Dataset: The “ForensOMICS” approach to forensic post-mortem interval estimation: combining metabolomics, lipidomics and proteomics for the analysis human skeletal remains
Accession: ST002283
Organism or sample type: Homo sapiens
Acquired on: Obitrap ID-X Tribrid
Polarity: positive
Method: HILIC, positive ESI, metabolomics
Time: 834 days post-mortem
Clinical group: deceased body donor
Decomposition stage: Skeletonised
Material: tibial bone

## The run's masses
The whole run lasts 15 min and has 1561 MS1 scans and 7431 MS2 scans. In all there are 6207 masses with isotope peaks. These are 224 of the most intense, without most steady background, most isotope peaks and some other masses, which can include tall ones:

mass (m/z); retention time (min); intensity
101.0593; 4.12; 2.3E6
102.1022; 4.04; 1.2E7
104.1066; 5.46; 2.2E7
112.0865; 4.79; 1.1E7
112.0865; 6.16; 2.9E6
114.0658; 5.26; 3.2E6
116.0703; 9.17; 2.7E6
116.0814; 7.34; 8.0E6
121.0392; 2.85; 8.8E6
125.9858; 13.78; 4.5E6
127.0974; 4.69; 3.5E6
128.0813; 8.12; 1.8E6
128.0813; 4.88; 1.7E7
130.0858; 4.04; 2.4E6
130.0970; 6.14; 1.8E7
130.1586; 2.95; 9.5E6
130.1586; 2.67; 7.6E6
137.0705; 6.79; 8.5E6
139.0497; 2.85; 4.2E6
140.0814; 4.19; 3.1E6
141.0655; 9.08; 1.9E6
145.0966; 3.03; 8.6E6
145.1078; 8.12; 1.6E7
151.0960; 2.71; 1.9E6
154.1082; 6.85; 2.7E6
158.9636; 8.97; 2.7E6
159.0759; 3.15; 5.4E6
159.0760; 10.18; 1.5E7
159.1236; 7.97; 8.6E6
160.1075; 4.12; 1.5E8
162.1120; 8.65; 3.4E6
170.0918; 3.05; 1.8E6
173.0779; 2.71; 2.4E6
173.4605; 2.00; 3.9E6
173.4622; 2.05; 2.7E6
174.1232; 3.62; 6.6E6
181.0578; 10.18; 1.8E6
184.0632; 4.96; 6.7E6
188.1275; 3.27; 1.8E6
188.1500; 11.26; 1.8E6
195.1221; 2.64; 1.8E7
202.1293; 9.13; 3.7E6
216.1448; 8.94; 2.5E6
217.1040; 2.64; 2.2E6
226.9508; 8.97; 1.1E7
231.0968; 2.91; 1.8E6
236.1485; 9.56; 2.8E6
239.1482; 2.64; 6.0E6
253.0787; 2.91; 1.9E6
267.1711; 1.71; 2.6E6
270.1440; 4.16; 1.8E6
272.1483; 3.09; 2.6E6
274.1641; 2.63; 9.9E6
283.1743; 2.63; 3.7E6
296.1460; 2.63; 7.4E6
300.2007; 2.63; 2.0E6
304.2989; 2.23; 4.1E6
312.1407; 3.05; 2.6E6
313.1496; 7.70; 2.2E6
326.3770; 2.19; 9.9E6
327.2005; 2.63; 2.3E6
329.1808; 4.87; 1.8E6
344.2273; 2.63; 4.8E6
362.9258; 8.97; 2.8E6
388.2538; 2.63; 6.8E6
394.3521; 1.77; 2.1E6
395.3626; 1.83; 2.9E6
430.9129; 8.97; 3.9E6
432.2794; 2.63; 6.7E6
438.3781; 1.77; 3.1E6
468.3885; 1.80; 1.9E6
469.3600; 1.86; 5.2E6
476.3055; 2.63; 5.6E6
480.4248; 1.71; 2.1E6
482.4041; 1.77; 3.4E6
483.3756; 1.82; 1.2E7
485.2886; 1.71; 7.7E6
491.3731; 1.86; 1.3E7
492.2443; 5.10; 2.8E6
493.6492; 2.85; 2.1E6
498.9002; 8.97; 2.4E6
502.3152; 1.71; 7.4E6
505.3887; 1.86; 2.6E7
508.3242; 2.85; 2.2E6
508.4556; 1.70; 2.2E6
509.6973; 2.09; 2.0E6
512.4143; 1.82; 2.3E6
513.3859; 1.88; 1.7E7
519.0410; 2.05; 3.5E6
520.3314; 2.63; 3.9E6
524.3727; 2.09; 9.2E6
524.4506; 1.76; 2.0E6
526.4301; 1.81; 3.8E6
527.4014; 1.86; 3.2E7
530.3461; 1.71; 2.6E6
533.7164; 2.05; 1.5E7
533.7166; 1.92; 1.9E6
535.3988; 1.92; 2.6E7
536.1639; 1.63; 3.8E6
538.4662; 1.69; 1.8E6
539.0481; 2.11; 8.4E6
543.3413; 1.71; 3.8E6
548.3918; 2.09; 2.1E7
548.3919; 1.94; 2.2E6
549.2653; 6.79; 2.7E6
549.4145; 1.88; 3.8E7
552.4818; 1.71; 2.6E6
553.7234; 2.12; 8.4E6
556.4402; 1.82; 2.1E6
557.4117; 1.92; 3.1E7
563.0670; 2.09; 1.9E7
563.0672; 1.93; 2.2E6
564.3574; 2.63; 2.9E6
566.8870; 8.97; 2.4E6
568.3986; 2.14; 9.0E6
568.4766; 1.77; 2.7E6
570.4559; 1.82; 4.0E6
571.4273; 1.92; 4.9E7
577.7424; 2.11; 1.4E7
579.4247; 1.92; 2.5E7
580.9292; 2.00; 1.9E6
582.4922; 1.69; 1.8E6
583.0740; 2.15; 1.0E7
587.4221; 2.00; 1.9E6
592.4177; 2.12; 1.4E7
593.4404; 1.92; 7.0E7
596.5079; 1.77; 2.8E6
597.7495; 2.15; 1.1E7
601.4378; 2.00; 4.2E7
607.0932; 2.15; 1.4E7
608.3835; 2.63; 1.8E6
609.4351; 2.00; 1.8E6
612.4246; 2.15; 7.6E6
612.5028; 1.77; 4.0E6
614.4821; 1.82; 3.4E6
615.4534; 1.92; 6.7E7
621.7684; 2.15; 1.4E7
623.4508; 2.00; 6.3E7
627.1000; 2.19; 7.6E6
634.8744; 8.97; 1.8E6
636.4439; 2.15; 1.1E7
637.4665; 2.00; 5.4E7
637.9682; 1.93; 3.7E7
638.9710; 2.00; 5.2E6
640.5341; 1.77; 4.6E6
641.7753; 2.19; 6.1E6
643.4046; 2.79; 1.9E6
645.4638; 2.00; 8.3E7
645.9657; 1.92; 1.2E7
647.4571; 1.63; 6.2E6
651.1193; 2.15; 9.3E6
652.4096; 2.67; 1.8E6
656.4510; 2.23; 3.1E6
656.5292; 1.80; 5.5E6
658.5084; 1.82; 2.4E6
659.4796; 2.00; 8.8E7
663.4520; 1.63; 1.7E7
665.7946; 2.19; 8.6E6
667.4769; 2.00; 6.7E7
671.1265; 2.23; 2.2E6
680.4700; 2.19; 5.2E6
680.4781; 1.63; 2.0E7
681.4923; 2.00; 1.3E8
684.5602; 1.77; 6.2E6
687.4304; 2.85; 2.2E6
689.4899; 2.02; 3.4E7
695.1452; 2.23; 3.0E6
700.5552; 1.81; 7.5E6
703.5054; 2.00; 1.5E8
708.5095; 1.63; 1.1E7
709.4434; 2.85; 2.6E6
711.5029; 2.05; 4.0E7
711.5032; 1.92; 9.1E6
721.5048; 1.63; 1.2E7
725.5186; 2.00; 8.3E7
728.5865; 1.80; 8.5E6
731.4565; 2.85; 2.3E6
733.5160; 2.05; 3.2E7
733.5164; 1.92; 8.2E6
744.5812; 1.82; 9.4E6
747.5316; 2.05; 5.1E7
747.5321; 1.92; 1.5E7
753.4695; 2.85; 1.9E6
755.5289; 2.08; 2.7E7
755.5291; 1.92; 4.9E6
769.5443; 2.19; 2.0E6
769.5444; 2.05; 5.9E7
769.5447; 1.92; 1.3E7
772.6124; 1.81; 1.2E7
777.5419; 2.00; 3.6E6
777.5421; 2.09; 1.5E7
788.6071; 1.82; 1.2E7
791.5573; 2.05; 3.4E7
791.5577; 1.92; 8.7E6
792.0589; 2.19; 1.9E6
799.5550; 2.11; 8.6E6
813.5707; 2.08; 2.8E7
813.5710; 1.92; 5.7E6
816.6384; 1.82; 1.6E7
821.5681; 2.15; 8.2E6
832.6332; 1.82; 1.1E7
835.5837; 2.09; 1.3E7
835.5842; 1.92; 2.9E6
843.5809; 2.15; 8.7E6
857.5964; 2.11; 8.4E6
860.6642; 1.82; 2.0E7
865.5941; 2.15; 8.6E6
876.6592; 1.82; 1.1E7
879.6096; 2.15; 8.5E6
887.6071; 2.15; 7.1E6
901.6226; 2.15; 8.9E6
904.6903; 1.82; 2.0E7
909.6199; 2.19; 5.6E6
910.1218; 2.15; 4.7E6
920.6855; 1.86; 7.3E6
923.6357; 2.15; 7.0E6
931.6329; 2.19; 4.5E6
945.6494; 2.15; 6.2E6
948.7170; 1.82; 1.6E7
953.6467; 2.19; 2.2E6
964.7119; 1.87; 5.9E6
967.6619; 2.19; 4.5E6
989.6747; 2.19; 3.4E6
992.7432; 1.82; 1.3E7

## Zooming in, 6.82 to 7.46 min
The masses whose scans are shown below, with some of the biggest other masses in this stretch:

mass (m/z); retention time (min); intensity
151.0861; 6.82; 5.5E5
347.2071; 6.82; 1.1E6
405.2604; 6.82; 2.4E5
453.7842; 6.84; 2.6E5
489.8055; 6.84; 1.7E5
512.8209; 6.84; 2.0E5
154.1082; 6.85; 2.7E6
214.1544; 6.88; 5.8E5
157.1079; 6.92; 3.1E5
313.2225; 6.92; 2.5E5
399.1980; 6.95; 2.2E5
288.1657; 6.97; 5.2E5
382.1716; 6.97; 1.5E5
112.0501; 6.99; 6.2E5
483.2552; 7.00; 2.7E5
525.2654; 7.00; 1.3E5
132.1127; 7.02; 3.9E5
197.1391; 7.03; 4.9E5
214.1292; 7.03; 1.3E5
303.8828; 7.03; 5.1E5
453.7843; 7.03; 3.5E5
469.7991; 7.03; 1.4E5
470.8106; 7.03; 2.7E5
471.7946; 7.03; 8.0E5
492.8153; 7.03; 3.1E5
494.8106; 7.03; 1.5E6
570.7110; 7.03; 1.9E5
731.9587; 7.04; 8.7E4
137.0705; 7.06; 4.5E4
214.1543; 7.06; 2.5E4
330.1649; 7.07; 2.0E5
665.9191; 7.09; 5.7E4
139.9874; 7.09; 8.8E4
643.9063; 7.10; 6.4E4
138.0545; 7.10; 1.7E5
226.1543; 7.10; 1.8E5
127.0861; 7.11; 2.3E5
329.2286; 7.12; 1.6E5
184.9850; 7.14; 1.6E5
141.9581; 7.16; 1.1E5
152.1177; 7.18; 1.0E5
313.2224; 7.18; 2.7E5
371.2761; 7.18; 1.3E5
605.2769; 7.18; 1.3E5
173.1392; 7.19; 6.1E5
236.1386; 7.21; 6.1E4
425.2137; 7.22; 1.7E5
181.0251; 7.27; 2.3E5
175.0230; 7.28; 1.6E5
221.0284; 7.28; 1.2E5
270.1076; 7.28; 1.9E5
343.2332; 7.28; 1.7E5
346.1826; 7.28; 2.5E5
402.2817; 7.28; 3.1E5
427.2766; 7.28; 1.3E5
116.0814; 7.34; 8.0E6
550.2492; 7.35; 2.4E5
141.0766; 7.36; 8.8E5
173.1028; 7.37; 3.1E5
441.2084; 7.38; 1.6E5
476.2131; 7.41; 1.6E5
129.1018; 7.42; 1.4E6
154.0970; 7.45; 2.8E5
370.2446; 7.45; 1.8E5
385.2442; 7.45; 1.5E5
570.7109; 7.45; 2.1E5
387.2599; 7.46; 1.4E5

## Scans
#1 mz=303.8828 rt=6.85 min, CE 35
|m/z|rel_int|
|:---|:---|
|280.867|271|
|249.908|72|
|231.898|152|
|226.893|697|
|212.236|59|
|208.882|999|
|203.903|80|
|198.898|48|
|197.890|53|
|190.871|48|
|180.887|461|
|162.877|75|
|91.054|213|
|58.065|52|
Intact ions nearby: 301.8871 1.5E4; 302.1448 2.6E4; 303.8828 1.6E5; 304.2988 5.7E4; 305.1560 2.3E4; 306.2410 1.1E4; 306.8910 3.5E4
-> Reads as inorganic or metal-containing ion.

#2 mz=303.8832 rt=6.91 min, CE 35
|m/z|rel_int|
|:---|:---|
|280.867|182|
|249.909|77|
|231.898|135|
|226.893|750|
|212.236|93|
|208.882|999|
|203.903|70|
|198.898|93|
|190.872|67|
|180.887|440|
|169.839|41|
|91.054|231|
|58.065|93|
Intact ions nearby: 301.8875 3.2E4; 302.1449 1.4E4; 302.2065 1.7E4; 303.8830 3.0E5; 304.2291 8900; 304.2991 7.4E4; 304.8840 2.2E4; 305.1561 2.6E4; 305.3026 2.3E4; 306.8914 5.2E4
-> Reads as inorganic or metal-containing ion.

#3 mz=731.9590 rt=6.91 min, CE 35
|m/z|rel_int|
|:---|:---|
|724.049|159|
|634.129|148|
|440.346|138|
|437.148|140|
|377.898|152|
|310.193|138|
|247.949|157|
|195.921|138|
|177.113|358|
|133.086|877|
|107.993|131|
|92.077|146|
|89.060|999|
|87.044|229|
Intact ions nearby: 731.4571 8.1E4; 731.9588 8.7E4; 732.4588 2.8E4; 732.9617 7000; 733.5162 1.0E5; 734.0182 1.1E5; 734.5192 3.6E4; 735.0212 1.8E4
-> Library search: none. No formula scored well. The spectrum may be mixed.

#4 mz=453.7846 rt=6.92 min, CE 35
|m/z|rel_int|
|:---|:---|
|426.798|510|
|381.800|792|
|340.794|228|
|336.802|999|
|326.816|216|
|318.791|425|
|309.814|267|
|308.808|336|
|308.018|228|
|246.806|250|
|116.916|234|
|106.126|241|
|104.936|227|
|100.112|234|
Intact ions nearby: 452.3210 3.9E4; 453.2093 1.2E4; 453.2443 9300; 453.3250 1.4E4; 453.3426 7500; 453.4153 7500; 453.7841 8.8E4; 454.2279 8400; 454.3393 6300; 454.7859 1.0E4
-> Reads as inorganic or metal-containing ion.

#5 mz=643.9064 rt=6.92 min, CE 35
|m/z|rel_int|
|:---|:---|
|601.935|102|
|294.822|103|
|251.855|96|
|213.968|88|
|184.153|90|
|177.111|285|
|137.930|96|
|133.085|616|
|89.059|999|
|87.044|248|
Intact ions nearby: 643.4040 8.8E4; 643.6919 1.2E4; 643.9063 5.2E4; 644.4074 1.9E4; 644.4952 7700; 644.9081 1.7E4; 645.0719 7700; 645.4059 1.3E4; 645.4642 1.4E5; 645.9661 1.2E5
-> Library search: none. No formula scored well. The spectrum may be mixed.

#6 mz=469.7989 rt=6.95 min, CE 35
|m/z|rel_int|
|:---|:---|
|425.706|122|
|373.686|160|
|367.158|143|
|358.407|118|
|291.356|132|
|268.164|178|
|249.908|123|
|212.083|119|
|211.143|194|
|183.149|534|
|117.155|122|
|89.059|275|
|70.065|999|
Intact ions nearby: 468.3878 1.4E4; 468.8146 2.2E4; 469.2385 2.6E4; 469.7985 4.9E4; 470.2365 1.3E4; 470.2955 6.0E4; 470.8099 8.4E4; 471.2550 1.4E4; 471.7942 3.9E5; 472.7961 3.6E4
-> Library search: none. No formula scored well. The spectrum may be mixed.

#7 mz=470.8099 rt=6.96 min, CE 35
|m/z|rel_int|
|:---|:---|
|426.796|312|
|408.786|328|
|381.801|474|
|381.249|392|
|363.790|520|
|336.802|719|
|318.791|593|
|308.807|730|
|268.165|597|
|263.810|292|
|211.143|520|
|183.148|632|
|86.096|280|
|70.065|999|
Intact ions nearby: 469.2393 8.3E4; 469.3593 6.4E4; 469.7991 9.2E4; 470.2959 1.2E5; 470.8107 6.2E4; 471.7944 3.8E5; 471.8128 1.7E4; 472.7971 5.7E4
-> Reads as inorganic or metal-containing ion. A better scan would help confirm this. The spectrum may be mixed.

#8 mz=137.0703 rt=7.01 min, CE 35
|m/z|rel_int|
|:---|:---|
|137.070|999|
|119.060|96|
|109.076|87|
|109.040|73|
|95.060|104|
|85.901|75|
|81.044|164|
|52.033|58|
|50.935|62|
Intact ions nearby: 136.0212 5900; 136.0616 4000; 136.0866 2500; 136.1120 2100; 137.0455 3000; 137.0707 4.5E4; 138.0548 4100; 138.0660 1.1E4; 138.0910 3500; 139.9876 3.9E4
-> Ion formula C7H9N2O+; adduct and structure open.
Peaks: 137.070: precursor; 119.060: C7H7N2+; 109.076: C6H9N2+; 109.040: C5H5N2O+; 95.060: C5H7N2+; 81.044: C4H5N2+

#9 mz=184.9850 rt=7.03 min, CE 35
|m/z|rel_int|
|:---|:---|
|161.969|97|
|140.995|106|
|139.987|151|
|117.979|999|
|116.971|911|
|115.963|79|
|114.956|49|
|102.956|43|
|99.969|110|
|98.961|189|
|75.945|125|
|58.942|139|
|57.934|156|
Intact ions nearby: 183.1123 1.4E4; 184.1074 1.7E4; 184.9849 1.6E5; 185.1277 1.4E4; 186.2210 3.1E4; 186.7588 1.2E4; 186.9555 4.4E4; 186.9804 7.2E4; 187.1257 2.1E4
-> Reads as inorganic or metal-containing ion.

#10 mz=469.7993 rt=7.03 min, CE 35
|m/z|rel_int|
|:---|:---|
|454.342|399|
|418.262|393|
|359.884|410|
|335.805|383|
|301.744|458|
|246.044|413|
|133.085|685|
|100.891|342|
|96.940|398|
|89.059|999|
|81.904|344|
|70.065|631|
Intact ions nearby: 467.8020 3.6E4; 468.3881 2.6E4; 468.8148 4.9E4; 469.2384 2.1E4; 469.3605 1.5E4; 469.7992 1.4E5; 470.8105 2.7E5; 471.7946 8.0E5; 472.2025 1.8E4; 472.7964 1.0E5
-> Reads as inorganic or metal-containing ion. A better scan would help confirm this.

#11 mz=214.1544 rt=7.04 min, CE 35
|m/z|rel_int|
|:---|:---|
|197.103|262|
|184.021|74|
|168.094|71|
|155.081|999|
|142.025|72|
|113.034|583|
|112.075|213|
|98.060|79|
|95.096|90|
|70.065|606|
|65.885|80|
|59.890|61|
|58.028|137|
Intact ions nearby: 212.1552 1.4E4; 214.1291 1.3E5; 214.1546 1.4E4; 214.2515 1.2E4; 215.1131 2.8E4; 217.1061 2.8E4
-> Tentative composition C10H20N3O2+. The spectrum may be mixed.
Peaks: 155.081: C7H11N2O2+; 113.034: C4H5N2O2+; 112.075: C6H10NO+; 98.060: C5H8NO+; 70.065: C4H8N+; 58.028: C2H4NO+

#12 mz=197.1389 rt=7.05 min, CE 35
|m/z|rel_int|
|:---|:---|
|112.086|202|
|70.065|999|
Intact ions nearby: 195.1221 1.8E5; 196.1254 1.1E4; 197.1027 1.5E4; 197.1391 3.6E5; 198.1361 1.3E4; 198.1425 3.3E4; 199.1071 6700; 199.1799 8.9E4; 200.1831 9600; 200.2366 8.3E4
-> Ion formula C9H17N4O+; adduct and structure open.
Peaks: 112.086: C5H10N3+; 70.065: C4H8N+

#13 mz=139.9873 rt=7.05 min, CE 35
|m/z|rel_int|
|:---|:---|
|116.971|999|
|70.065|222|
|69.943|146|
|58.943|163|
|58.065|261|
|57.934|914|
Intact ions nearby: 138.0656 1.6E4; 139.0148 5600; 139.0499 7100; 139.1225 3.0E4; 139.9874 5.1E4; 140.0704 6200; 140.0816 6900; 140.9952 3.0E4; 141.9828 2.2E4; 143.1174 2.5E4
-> Reads as inorganic or metal-containing ion. A better scan would help confirm this.

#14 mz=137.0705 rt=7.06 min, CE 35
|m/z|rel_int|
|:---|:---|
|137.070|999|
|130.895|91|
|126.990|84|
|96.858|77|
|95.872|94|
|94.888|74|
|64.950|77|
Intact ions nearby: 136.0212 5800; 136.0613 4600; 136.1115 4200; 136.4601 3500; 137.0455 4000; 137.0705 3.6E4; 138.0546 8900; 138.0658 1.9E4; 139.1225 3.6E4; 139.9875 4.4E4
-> Tentative composition C7H9N2O+.

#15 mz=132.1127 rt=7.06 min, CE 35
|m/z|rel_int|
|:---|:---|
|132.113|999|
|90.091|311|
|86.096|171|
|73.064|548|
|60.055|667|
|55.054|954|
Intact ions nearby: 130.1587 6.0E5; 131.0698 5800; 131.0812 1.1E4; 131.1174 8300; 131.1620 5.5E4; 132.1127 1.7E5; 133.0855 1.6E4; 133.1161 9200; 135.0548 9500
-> [M+H]+ of C5H13N3O; best candidate, uncertain: 4-Guanidino-1-butanol, N=C(N)NCCCCO. Likely class: Organonitrogen compounds.
Chance of each structure for C5H13N3O [M+H]+: 4-Guanidino-1-butanol, N=C(N)NCCCCO 0.68; not listed 0.32
Peaks: 132.113: precursor; 90.091: C4H12NO+; 73.064: C4H9O+; 55.054: C4H7+

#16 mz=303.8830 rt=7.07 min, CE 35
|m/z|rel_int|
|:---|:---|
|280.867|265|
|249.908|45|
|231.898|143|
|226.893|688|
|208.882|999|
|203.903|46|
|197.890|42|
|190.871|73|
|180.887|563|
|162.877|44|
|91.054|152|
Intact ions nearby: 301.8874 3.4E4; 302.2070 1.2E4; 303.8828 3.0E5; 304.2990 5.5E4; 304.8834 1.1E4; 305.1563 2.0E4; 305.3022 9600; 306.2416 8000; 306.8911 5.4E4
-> Reads as inorganic or metal-containing ion.

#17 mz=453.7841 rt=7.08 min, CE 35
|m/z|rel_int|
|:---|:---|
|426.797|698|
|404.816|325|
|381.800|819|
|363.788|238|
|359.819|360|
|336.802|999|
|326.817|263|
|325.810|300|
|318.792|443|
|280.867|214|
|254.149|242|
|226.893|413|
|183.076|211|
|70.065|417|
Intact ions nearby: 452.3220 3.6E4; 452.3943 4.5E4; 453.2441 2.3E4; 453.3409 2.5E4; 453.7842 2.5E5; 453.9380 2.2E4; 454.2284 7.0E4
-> Reads as inorganic or metal-containing ion.

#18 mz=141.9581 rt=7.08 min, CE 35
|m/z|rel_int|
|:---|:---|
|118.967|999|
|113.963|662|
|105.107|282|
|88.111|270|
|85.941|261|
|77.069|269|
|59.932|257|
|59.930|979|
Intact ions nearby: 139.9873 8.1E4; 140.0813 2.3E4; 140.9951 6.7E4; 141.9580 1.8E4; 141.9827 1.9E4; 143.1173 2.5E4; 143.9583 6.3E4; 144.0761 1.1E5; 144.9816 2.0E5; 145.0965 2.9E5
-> Reads as inorganic or metal-containing ion. The spectrum may be mixed.

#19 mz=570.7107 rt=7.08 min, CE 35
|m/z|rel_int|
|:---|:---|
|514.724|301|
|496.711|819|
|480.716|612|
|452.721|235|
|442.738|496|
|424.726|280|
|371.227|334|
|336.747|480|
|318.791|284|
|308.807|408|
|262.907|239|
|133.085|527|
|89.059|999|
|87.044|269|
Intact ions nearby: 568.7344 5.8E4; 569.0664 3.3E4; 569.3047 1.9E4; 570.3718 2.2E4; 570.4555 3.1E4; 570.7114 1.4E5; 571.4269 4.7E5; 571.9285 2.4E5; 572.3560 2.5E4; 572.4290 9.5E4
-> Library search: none. No formula scored well.

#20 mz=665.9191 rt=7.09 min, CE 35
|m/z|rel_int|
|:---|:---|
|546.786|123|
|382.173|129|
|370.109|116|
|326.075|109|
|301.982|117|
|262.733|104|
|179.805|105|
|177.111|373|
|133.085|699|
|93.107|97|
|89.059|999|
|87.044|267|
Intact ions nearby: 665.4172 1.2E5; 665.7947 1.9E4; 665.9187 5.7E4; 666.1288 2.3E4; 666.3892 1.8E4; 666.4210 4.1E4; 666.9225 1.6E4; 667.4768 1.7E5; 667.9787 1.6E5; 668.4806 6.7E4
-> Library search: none. No formula scored well. The spectrum may be mixed.

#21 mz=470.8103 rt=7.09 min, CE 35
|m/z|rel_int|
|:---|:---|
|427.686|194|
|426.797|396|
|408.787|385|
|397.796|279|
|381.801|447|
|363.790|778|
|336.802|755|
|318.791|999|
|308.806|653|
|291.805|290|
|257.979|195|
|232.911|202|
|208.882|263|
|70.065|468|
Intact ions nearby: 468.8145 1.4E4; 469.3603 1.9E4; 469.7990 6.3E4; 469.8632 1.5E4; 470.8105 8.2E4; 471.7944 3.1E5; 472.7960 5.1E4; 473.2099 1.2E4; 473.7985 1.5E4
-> Reads as inorganic or metal-containing ion.

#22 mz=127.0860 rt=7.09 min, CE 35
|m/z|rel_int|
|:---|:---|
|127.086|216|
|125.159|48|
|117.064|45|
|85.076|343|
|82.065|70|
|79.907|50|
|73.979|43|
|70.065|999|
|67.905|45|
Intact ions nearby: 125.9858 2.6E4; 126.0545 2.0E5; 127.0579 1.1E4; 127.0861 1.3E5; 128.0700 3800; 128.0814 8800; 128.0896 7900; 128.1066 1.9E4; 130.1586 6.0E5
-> C6H11N2O+; most likely C6H10N2O as [M+H]+. No structure assigned.
Peaks: 127.086: precursor; 85.076: C4H9N2+; 82.065: C5H8N+; 70.065: C4H8N+

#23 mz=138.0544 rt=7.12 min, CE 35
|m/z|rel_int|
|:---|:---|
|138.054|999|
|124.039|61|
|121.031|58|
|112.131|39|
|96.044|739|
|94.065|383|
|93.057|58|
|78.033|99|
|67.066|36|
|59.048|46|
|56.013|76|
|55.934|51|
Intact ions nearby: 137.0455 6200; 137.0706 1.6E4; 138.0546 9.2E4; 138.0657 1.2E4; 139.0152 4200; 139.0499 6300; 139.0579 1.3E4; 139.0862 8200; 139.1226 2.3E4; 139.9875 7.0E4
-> Level 2: Homarine | C7H7NO2 | [M+H]+ | c1cc[n+](C)c(C(=O)[O-])c1.
Peaks: 138.054: precursor; 124.039: C6H6NO2+; 96.044: C5H6NO+; 94.065: C6H8N+; 78.033: C5H4N+

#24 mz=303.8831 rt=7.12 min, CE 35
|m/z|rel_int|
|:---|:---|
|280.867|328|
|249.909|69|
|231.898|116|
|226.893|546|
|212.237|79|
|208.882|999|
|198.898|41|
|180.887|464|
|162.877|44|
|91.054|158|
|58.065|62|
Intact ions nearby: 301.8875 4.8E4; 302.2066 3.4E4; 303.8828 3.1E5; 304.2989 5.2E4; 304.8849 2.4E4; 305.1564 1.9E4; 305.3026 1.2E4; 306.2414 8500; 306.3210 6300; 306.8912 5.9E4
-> Reads as inorganic or metal-containing ion.

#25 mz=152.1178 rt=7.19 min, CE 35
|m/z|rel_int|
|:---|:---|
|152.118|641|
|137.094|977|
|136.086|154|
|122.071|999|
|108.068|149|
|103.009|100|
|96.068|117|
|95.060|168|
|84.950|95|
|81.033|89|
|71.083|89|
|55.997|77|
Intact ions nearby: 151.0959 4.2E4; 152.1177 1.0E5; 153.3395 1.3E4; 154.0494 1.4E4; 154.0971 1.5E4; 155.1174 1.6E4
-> C8H14N3+; most likely C8H13N3 as [M+H]+. No structure assigned.
Peaks: 152.118: precursor; 137.094: C7H11N3+•; 136.086: C7H10N3+; 122.071: C6H8N3+; 108.068: C6H8N2+•; 95.060: C5H7N2+

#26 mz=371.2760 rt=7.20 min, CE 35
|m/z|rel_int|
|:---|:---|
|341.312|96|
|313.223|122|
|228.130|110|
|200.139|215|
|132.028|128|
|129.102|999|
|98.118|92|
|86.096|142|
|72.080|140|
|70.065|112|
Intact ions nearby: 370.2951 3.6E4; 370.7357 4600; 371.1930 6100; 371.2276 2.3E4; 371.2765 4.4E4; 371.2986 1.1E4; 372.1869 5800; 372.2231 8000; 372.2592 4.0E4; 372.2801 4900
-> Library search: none. No formula scored well. The spectrum may be mixed.

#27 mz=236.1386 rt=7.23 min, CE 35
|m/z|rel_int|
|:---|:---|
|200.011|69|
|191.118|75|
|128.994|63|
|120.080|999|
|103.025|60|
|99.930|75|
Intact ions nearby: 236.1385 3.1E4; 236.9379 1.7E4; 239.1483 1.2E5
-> Tentative composition C12H18N3O2+.
Chance of each structure for C12H17N3O2 [M+H]+: CC(NC(=O)C(N)Cc1ccccc1)C(N)=O 0.11; 2-[[(2S)-2-aminopropanoyl]amino]-3-phenylpropanamide, CC(N)C(=O)NC(Cc1ccccc1)C(N)=O 0.04; not listed 0.85
Peaks: 191.118: C11H15N2O+; 120.080: C8H10N+

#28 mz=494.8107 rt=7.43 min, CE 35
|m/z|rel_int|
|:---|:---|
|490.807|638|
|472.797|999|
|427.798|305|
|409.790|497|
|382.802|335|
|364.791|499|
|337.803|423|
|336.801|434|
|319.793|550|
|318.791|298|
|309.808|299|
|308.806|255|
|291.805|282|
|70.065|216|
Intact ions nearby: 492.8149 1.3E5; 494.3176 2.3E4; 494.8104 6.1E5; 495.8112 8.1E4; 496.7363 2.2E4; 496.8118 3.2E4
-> Reads as inorganic or metal-containing ion.

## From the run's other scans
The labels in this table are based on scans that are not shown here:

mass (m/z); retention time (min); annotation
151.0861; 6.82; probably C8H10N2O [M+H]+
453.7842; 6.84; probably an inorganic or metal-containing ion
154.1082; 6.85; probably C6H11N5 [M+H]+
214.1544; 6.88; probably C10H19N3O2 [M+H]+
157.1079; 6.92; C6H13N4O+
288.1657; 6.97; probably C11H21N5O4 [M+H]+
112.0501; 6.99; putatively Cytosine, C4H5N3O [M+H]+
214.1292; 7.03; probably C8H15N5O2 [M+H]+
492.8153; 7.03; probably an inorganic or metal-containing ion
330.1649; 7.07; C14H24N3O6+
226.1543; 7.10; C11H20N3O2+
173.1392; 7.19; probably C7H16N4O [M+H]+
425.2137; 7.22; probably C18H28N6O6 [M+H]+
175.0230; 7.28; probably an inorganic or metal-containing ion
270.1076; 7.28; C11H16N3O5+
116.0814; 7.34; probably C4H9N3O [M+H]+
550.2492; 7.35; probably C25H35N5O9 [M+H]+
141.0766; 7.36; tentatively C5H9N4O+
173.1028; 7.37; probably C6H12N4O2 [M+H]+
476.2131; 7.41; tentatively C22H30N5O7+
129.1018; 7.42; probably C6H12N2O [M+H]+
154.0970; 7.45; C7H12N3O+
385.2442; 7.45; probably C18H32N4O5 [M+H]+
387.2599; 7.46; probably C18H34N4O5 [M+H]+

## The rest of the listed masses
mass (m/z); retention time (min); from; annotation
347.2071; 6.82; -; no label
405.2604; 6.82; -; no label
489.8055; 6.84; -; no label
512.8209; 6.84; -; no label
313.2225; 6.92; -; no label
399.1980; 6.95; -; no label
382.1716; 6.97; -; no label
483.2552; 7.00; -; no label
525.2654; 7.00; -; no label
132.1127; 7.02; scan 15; tentatively 4-Guanidino-1-butanol, C5H13N3O [M+H]+
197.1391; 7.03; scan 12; C9H17N4O+
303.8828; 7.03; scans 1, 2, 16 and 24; probably an inorganic or metal-containing ion
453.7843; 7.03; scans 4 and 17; probably an inorganic or metal-containing ion
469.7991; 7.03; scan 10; probably an inorganic or metal-containing ion
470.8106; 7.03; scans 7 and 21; probably an inorganic or metal-containing ion
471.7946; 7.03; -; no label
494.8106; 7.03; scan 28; probably an inorganic or metal-containing ion
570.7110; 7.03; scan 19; no label
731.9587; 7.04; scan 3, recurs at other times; no label (perhaps background, or a peak's tail)
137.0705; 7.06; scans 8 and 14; C7H9N2O+
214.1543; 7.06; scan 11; tentatively C10H20N3O2+ (the spectrum may be mixed)
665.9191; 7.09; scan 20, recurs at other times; no label (perhaps background, or a peak's tail)
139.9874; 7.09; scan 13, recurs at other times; probably an inorganic or metal-containing ion (perhaps background, or a peak's tail)
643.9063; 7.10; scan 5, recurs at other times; no label (perhaps background, or a peak's tail)
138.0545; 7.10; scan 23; putatively Homarine, C7H7NO2 [M+H]+
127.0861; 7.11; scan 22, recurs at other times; probably C6H10N2O [M+H]+ (perhaps background, or a peak's tail)
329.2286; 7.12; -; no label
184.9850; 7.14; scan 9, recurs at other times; probably an inorganic or metal-containing ion (perhaps background, or a peak's tail)
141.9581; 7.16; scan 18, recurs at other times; probably an inorganic or metal-containing ion (perhaps background, or a peak's tail)
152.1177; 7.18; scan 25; probably C8H13N3 [M+H]+
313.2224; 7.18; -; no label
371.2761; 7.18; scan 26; no label
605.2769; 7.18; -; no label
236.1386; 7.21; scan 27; tentatively C12H18N3O2+
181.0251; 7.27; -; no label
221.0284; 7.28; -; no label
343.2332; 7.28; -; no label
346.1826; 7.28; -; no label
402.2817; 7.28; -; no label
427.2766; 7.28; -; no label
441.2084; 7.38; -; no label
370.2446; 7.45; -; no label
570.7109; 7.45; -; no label